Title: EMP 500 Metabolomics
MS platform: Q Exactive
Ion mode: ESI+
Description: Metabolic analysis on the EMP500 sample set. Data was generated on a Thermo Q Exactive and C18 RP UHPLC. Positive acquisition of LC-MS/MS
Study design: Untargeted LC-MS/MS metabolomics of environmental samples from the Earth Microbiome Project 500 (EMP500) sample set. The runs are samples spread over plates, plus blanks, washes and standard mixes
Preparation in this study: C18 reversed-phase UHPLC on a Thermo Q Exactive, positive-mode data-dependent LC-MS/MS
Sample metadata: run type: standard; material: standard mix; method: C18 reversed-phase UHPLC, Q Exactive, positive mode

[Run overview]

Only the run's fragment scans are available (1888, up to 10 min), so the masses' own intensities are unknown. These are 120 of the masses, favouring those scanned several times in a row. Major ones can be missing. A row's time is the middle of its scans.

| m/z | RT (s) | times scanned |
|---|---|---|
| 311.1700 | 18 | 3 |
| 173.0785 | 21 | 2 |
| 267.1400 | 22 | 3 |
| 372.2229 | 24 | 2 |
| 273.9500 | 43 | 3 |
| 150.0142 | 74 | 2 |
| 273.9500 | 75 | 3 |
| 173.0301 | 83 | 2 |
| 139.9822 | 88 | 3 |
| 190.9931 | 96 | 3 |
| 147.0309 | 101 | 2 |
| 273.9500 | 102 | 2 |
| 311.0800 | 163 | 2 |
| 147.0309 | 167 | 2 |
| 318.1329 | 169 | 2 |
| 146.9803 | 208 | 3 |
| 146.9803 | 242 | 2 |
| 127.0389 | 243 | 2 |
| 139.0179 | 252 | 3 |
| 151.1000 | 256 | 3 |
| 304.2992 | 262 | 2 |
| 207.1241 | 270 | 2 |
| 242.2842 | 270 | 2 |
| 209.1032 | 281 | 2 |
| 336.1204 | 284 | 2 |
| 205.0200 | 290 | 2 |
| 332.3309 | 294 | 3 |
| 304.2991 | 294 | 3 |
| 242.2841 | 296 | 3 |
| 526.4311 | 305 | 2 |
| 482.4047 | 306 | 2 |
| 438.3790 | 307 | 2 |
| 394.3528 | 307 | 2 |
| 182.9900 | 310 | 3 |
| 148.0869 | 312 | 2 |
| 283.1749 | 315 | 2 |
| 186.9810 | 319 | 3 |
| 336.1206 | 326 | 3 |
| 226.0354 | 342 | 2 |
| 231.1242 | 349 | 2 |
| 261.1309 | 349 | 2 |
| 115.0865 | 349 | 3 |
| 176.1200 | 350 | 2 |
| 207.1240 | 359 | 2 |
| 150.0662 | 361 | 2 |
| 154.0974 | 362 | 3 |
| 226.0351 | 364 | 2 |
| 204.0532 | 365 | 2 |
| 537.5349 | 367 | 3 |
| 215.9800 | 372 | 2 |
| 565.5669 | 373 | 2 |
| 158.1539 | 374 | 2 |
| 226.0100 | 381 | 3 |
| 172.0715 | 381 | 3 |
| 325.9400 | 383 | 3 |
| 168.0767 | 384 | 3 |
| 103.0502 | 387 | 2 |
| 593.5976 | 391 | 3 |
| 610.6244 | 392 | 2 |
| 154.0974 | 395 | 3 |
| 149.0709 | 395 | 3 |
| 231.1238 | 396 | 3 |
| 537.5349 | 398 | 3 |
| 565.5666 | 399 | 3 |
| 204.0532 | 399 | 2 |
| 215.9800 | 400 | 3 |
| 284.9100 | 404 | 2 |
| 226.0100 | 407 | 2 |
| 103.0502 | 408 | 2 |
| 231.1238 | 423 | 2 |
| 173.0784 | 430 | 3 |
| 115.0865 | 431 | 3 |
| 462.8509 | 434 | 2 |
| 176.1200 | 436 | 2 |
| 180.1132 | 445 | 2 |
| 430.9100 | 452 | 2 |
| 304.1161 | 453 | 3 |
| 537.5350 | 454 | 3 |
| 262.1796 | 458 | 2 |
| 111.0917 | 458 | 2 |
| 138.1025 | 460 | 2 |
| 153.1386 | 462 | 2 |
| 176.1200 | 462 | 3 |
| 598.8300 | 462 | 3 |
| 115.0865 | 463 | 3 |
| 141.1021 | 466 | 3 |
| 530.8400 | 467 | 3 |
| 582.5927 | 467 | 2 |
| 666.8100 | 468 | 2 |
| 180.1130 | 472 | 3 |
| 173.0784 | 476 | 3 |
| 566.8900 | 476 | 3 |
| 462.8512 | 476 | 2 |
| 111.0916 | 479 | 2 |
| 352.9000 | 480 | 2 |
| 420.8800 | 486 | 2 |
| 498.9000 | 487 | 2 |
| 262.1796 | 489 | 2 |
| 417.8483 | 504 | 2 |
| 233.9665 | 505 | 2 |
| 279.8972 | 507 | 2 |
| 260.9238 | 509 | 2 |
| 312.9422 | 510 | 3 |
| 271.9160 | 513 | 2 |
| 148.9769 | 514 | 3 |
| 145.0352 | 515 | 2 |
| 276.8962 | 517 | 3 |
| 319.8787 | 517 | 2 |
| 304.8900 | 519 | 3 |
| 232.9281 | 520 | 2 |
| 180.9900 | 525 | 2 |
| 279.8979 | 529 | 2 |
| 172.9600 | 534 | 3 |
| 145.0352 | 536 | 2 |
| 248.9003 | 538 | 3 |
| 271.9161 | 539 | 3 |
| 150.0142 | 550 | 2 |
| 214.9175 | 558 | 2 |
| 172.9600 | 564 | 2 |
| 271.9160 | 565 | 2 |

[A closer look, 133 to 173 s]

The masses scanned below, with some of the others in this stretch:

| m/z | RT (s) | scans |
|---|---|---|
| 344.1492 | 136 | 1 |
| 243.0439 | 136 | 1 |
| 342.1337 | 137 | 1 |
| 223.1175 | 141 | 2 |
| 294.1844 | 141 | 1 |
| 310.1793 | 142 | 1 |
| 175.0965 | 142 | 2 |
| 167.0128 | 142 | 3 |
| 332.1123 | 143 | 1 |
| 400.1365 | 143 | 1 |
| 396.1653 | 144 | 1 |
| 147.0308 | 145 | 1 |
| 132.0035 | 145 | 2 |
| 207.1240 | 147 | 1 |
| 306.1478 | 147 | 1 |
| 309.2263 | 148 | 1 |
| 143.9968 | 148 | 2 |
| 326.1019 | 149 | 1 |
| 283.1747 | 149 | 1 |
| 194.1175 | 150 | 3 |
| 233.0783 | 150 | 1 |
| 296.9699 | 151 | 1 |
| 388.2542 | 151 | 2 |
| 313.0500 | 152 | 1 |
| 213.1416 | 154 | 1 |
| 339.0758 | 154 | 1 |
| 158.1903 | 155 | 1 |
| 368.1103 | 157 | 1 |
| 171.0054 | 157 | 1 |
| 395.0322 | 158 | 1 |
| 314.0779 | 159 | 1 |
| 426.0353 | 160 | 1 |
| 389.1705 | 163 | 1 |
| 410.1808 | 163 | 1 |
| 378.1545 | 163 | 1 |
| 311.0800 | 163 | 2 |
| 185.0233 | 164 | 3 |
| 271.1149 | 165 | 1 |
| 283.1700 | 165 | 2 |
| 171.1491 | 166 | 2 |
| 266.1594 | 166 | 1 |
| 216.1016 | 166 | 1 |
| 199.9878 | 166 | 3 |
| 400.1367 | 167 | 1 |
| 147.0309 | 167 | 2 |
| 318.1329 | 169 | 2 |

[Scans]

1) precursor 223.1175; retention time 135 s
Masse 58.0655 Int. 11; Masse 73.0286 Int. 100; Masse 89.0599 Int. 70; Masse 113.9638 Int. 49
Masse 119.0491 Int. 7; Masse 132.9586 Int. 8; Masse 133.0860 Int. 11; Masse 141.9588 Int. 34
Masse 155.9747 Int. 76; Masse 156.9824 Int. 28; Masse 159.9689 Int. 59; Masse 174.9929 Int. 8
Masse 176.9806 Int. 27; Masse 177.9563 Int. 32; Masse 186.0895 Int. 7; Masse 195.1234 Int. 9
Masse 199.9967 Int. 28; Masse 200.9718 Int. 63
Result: C9H19O6+; most likely C9H18O6 as [M+H]+. No structure assigned. Some main peaks are unassigned, so the spectrum may be mixed.

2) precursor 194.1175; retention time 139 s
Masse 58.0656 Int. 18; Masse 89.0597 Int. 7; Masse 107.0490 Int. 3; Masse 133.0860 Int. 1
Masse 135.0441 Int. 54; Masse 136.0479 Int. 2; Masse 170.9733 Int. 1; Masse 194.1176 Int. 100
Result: C11H16NO2+; most likely C11H16NO2 as [M]+. No structure assigned. (p = 0.88).
Structure candidates for C11H16NO2 [M]+, most likely first: (4-carboxyphenyl)methyl-trimethylazanium, C[N+](C)(C)Cc1ccc(C(=O)O)cc1 (0.57); (3-carboxyphenyl)methyl-trimethylazanium, C[N+](C)(C)Cc1cccc(C(=O)O)c1 (0.06); none of these (0.37)
Assigned peaks: 194.1176 C11H16NO2+ precursor; 135.0441 C8H7O2+; 107.0490 C7H7O+; 58.0656 C3H8N+

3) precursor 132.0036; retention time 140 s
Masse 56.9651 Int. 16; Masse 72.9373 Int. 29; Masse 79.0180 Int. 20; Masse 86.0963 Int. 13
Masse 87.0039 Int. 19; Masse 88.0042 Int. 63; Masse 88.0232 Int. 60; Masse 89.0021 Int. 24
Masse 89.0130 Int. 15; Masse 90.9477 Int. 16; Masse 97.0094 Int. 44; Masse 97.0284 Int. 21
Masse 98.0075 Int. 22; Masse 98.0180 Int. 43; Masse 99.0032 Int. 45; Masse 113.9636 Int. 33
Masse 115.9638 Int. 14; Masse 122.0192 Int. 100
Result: Formula: undetermined. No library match.

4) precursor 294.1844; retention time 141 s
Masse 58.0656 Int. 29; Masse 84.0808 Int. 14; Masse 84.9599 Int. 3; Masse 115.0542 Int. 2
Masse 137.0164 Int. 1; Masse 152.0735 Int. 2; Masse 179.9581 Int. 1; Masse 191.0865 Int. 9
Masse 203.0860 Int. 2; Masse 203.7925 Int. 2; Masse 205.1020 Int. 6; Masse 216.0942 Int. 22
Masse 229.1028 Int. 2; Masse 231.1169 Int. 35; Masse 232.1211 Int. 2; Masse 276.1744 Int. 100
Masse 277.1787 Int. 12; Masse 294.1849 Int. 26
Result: Likely E-10-Hydroxyamitriptyline, CN(C)CCC=C1c2ccccc2CC(O)c2ccccc21 (C20H23NO, [M+H]+). (p = 0.73). Likely class: Dibenzocycloheptenes.
Structure candidates for C20H23NO [M+H]+, most likely first: E-10-Hydroxyamitriptyline, CN(C)CCC=C1c2ccccc2CC(O)c2ccccc21 (0.73); CN(C)CCCC1(O)c2ccccc2C=Cc2ccccc21 (0.05); none of these (0.22)
Assigned peaks: 294.1849 C20H24NO+ precursor; 276.1744 C20H22N+; 231.1169 C18H15+; 216.0942 C17H12+•; 205.1020 C16H13+; 191.0865 C15H11+; 84.0808 C5H10N+; 58.0656 C3H8N+ dimethyliminium

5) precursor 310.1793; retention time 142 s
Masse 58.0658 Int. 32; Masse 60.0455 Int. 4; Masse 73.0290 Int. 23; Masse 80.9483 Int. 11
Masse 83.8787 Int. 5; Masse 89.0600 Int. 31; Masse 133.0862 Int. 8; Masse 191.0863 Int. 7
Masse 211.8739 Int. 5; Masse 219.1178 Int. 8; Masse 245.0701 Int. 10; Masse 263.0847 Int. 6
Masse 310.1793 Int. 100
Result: Ion formula C20H24NO2+; adduct and structure open. A better scan would help confirm this. (p = 0.94).
Assigned peaks: 310.1793 C20H24NO2+ precursor; 219.1178 C17H15+; 191.0863 C15H11+; 73.0290 C3H5O2+; 58.0658 C3H8N+

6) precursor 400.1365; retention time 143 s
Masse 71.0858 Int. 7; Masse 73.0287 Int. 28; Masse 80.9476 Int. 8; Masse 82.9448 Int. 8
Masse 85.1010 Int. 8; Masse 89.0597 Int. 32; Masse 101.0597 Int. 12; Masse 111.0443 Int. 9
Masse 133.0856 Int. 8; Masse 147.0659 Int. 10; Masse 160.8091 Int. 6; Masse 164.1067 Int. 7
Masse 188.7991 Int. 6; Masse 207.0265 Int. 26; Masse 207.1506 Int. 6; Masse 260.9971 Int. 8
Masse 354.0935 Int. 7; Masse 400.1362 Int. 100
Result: Tentative composition C19H23NNaO7+. This ion alone may not settle the call. (p = 0.72).
Assigned peaks: 400.1362 C19H23NNaO7+ precursor; 354.0935 C17H17NNaO6+; 207.0265 C8H8NaO5+; 164.1067 C10H14NO+; 147.0659 C6H11O4+; 133.0856 C6H13O3+; 111.0443 C6H7O2+; 101.0597 C5H9O2+; 89.0597 C4H9O2+; 85.1010 C6H13+; 73.0287 C3H5O2+; 71.0858 C5H11+

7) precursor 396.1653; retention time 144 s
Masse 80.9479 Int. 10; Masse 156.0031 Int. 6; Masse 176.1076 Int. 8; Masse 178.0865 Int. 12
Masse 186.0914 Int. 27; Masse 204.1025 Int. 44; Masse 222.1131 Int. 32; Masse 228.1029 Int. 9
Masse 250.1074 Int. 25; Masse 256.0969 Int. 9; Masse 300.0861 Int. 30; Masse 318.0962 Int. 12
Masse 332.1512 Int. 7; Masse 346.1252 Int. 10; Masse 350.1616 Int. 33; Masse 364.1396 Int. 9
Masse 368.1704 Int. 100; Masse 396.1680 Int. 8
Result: C19H26NO8+; most likely C19H25NO8 as [M+H]+. No structure assigned. (p = 0.85).
Assigned peaks: 396.1680 C19H26NO8+ precursor; 368.1704 C18H26NO7+; 364.1396 C18H22NO7+; 350.1616 C18H24NO6+; 332.1512 C18H22NO5+; 318.0962 C16H16NO6+; 300.0861 C16H14NO5+; 250.1074 C13H16NO4+; 228.1029 C14H14NO2+; 222.1131 C12H16NO3+; 204.1025 C12H14NO2+; 186.0914 C12H12NO+; 178.0865 C10H12NO2+; 176.1076 C11H14NO+

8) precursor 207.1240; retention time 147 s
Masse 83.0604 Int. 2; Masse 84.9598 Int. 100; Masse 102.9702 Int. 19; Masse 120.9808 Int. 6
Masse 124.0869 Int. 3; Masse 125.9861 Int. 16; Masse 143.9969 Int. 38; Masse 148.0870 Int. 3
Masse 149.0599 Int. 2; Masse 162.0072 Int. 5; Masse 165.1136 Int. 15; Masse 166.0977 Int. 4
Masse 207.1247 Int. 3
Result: Tentative composition C10H15N4O+. The call may need more than this one scan. Some main peaks are unassigned, so the spectrum may be mixed.

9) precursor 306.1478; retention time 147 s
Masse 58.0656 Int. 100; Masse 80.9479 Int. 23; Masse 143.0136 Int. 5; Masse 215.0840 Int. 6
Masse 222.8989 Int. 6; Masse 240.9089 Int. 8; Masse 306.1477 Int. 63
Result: Low-mass fragments fit 58.0656 C3H8N+. Tentative formulas, best first: C12H24N3O4S+, score 0.25. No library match.

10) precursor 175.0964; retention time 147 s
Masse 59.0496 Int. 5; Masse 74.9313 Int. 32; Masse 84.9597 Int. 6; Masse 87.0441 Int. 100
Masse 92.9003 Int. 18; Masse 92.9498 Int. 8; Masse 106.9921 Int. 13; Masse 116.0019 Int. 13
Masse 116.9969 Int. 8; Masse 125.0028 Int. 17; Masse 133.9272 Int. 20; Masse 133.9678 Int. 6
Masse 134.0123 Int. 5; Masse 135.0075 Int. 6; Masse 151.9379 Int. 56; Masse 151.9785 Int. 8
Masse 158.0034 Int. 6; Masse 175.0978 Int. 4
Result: Ion formula C8H15O4+; adduct and structure open. A better scan would help confirm this. Some main peaks are unassigned, so the spectrum may be mixed.

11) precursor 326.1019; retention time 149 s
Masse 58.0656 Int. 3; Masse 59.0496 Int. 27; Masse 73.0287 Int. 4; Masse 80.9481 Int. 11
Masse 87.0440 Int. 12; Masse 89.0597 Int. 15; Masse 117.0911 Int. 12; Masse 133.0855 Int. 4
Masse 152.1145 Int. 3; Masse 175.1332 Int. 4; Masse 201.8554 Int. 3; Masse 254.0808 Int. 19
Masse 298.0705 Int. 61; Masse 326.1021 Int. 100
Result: C18H16NO5+; most likely C18H15NO5 as [M+H]+. No structure assigned. A better scan would help confirm this. (p = 0.74).
Assigned peaks: 326.1021 C18H16NO5+ precursor; 298.0705 C16H12NO5+; 254.0808 C15H12NO3+; 87.0440 C4H7O2+; 73.0287 C3H5O2+; 59.0496 C3H7O+; 58.0656 C3H8N+

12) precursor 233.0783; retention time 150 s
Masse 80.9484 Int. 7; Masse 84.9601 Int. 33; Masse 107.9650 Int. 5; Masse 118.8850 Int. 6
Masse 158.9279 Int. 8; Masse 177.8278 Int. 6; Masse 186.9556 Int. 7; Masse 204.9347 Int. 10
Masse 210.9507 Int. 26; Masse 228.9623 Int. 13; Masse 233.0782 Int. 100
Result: Tentative composition C11H14NaO4+.

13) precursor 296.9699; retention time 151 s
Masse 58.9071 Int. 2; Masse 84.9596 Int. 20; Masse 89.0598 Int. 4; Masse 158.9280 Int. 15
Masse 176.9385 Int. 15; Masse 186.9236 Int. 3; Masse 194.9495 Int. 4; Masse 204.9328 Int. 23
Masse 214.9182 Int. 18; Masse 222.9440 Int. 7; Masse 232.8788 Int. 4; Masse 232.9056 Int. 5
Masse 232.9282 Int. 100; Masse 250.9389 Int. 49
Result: Reads as inorganic or metal-containing ion. (p = 0.80)

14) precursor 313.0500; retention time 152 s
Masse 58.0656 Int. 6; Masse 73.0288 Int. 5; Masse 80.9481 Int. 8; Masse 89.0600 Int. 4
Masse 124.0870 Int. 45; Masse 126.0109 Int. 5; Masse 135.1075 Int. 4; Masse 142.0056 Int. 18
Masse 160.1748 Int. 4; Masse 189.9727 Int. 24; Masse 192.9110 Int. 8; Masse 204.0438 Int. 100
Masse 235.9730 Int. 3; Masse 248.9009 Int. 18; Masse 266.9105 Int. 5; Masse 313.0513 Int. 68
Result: Tentative composition C12H14ClN4O2S+. (p = 0.61).
Assigned peaks: 313.0513 C12H14ClN4O2S+ precursor; 204.0438 C11H9ClN2+•; 189.9727 C6H5ClNO2S+; 142.0056 C6H5ClNO+; 126.0109 C6H5ClN+; 124.0870 C6H10N3+; 73.0288 C3H5O2+; 58.0656 C3H8N+

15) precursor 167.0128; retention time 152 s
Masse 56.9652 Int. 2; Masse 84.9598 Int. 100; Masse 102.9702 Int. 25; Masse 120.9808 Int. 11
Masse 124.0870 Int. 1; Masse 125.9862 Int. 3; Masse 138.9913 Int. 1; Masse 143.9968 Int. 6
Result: Reads as inorganic or metal-containing ion. (p = 0.80)

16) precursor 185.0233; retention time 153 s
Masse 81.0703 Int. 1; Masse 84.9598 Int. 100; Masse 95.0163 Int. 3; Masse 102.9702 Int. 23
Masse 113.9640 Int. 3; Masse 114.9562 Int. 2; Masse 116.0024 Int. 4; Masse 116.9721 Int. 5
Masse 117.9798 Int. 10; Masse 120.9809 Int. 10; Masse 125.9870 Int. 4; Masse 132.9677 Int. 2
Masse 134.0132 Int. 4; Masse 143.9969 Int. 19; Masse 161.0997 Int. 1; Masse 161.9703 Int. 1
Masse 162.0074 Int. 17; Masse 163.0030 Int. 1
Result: Reads as calcium adduct ion (CaC5H9N2O3+). (p = 0.93)

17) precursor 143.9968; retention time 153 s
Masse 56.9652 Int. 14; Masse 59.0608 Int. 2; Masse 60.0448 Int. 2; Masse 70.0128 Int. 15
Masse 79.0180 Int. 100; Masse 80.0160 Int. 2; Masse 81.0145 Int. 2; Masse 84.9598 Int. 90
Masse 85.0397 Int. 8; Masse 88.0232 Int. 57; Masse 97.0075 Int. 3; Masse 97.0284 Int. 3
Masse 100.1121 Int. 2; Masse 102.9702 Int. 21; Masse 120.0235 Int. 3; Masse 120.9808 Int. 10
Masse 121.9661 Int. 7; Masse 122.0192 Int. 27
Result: Low-mass fragments fit 79.0180 C5H3O+. Formula: undetermined. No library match.

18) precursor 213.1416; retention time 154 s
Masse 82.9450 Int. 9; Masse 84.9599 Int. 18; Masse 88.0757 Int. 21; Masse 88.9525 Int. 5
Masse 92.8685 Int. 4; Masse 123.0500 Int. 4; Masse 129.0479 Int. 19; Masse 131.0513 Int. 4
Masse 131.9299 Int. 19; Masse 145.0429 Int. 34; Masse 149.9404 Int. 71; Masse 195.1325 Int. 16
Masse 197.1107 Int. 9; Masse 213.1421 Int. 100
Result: Losses from the precursor: H2O to 195.1325. Formula: undetermined. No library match.

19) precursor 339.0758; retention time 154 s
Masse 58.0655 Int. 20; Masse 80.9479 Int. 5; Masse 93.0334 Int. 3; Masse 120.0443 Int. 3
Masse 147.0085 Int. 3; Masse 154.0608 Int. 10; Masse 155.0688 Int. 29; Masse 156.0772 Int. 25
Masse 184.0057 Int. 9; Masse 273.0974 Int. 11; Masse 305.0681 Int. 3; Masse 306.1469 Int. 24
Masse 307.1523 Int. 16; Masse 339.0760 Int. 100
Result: Tentatively COc1cc(NS(=O)(=O)c2ccc(NC=O)cc2)nc(OC)n1 or a related isomer (C13H14N4O5S, [M+H]+). (p = 0.52).
Structure candidates for C13H14N4O5S [M+H]+, most likely first: COc1cc(NS(=O)(=O)c2ccc(NC=O)cc2)nc(OC)n1 (0.41); COc1cc(OC)nc(NS(=O)(=O)c2ccc(NC=O)cc2)n1 (in silico) (0.08); none of these (0.51)
Assigned peaks: 339.0760 C13H15N4O5S+ precursor; 273.0974 C13H13N4O3+; 184.0057 C7H6NO3S+; 156.0772 C6H10N3O2+; 155.0688 C6H9N3O2+•; 154.0608 C6H8N3O2+; 120.0443 C7H6NO+; 93.0334 C6H5O+; 58.0655 C3H8N+

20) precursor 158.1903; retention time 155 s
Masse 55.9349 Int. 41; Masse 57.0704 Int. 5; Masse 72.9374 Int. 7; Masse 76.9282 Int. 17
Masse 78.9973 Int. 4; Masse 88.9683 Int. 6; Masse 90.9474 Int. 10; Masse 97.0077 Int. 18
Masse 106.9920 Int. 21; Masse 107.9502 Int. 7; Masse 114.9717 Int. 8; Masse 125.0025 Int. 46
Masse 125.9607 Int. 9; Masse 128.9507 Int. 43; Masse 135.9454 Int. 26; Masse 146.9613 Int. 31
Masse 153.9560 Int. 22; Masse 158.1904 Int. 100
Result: Tentative composition C10H24N+. The call may need more than this one scan. Some main peaks are unassigned, so the spectrum may be mixed.

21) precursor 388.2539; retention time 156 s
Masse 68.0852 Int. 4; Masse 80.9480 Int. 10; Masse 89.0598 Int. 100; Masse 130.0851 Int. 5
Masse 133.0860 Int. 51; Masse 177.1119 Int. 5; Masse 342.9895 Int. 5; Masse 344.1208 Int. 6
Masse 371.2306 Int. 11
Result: Likely Octaethylene glycol, OCCOCCOCCOCCOCCOCCOCCOCCO (C16H34O9, [M+NH4]+). (p = 0.77). Likely class: Organooxygen compounds.
Structure candidates for C16H34O9 [M+NH4]+, most likely first: Octaethylene glycol, OCCOCCOCCOCCOCCOCCOCCOCCO (0.77); none of these (0.23)
Assigned peaks: 177.1119 C8H17O4+ (piece *CCOCCOCCOCCO); 133.0860 C6H13O3+ (piece *CCOCCOCCO); 89.0598 C4H9O2+ (piece *CCOCCO)

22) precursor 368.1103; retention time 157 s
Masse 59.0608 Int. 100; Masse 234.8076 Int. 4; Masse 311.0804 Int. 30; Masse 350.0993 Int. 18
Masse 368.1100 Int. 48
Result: Tentative composition C18H19NNaO6+. A better scan would help confirm this. Some main peaks are unassigned, so the spectrum may be mixed.

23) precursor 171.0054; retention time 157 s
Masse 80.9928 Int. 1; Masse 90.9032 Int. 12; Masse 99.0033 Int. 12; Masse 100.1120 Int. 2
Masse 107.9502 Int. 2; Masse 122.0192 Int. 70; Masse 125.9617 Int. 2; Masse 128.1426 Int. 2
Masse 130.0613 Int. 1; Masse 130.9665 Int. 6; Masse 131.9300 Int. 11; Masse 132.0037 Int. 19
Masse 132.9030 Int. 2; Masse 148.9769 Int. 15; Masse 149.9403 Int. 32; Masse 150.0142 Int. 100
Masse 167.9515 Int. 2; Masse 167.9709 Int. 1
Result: Tentative composition C8H4NaO3+. This ion alone may not settle the call. Some main peaks are unassigned, so the spectrum may be mixed.

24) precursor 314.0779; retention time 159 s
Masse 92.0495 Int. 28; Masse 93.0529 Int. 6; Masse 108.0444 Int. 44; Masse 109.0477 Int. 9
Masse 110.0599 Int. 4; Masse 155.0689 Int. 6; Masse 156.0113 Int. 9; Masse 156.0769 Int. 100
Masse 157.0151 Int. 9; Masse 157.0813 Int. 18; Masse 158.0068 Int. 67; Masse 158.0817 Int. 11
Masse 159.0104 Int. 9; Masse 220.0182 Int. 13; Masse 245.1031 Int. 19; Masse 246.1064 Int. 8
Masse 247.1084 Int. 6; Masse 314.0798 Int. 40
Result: Tentative composition C18H13NNaO3+. This ion alone may not settle the call.

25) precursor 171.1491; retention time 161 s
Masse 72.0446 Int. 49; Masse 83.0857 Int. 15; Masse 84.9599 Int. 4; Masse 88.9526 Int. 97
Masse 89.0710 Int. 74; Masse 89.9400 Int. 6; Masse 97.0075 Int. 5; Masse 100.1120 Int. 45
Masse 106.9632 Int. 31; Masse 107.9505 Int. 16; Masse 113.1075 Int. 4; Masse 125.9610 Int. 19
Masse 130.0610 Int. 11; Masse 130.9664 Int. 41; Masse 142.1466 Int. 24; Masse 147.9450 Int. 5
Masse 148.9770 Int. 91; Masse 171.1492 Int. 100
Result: C9H19N2O+; most likely C9H18N2O as [M+H]+. No structure assigned.

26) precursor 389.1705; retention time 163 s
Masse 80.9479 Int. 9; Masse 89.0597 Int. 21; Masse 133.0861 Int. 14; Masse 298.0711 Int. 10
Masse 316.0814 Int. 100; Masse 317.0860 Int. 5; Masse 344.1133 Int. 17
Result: Losses from the precursor: C2H7N to 344.1133. Tentative formulas, best first: C20H25N2O6+, score 0.58. Top candidate: [M+H]+ of C20H24N2O6. Assuming C20H25N2O6+: assigned product ions: 344.1133 C18H18NO6+, 316.0814 C16H14NO6+, 133.0861 C6H13O3+, 89.0597 C4H9O2+. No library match.

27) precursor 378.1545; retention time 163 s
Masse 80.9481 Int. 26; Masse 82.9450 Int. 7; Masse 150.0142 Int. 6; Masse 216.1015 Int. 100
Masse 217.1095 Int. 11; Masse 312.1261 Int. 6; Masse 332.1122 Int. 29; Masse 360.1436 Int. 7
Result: Tentative composition C19H24NO7+. (p = 0.57).
Assigned peaks: 360.1436 C19H22NO6+; 332.1122 C17H18NO6+; 217.1095 C13H15NO2+•; 216.1015 C13H14NO2+

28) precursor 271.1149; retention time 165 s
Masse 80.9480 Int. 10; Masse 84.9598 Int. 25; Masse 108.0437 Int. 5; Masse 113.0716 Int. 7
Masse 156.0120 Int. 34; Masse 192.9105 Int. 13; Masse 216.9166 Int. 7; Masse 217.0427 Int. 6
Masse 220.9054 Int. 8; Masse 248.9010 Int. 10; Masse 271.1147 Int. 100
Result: Ion formula C11H20NaO6+; adduct and structure open. This ion alone may not settle the call.

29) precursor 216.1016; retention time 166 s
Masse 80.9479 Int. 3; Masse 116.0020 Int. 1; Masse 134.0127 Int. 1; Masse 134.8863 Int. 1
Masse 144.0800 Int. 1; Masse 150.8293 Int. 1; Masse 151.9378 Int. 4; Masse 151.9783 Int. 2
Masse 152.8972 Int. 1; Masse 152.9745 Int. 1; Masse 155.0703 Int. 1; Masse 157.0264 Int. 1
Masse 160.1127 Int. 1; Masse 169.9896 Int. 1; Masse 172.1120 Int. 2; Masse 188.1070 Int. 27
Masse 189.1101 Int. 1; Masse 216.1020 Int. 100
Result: C13H14NO2+; most likely C13H13NO2 as [M+H]+. No structure assigned. (p = 0.74).
Assigned peaks: 216.1020 C13H14NO2+ precursor; 188.1070 C12H14NO+; 172.1120 C12H14N+

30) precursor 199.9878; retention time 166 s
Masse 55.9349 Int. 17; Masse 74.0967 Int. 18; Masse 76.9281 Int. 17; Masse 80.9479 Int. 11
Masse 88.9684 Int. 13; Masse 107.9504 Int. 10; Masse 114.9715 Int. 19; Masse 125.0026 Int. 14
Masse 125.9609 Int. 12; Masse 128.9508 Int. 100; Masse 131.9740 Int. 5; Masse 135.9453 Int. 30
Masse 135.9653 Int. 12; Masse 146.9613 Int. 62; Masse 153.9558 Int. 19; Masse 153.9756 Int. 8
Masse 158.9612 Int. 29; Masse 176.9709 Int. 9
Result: Reads as inorganic or metal-containing ion. (p = 0.80)

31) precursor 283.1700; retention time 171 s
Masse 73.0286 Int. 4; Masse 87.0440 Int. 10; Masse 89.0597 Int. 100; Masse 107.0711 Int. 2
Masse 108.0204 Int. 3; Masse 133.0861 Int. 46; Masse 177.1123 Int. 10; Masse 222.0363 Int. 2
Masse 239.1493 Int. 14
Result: Low-mass fragments fit 133.0861 C6H13O3+, 89.0597 C4H9O2+, 87.0440 C4H7O2+. Often a marker: 133.0861 (polyethylene glycol unit), 89.0597 (polyethylene glycol unit); isomers are possible. Formula: undetermined. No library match.

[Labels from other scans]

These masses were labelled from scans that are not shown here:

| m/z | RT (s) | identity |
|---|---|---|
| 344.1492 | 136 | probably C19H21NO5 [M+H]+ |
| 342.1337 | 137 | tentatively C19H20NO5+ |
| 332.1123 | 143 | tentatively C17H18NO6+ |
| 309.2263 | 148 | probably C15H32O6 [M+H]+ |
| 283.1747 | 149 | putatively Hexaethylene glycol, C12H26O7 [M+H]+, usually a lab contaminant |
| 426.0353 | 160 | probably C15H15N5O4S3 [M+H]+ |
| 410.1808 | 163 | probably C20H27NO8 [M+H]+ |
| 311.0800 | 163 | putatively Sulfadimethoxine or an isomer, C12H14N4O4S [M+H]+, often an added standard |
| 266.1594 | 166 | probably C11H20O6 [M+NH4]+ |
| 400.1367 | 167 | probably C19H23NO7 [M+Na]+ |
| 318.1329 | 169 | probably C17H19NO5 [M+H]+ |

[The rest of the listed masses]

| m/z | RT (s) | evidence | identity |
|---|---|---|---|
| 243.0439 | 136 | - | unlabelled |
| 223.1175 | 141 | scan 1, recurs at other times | probably C9H18O6 [M+H]+ (the spectrum may be mixed) (perhaps background, or a peak's tail) |
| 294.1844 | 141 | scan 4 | likely E-10-Hydroxyamitriptyline, C20H23NO [M+H]+ |
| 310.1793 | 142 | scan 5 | probably C20H24NO2+ |
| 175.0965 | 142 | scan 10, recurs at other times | probably C8H15O4+ (the spectrum may be mixed) (perhaps background, or a peak's tail) |
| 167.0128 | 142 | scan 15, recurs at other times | probably an inorganic or metal-containing ion (perhaps background, or a peak's tail) |
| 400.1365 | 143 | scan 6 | tentatively C19H23NNaO7+ |
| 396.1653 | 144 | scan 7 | probably C19H25NO8 [M+H]+ |
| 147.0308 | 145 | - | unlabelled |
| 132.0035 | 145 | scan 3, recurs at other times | unlabelled (perhaps background, or a peak's tail) |
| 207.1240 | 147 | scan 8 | tentatively C10H15N4O+ (the spectrum may be mixed) |
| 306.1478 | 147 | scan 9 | unlabelled |
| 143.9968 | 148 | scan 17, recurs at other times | unlabelled (perhaps background, or a peak's tail) |
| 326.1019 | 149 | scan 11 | probably C18H15NO5 [M+H]+ |
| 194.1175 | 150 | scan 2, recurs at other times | probably C11H16NO2 [M]+ (perhaps background, or a peak's tail) |
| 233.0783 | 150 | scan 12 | tentatively C11H14NaO4+ |
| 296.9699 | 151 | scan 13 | probably an inorganic or metal-containing ion |
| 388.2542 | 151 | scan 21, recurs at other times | likely Octaethylene glycol, C16H34O9 [M+NH4]+, usually a lab contaminant (perhaps background, or a peak's tail) |
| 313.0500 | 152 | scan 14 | tentatively C12H14ClN4O2S+ |
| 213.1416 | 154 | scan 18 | unlabelled |
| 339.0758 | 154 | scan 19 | tentatively COc1cc(NS(=O)(=O)c2ccc(NC=O)cc2)nc(OC)n1 or an isomer, C13H14N4O5S [M+H]+ |
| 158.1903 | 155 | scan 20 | tentatively C10H24N+ (the spectrum may be mixed) |
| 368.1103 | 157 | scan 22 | tentatively C18H19NNaO6+ (the spectrum may be mixed) |
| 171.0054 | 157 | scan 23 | tentatively C8H4NaO3+ (the spectrum may be mixed) |
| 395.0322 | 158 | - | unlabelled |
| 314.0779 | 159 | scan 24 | tentatively C18H13NNaO3+ |
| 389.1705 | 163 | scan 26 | unlabelled |
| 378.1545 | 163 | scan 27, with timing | probably [M+H]+ of the molecule that gives 400.1367 (C19H23NO7) |
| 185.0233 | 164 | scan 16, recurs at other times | probably a calcium adduct ion (perhaps background, or a peak's tail) |
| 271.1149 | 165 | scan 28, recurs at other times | probably C11H20NaO6+ (perhaps background, or a peak's tail) |
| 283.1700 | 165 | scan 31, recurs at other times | unlabelled (perhaps background, or a peak's tail) |
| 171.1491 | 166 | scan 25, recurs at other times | probably C9H18N2O [M+H]+ (perhaps background, or a peak's tail) |
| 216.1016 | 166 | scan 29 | probably C13H13NO2 [M+H]+ |
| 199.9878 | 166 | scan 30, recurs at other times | probably an inorganic or metal-containing ion (perhaps background, or a peak's tail) |
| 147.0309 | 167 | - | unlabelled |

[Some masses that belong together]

- At 167 s, 2 masses probably come from one molecule, C19H23NO7: 400.1367 [M+Na]+ and 378.1545 [M+H]+.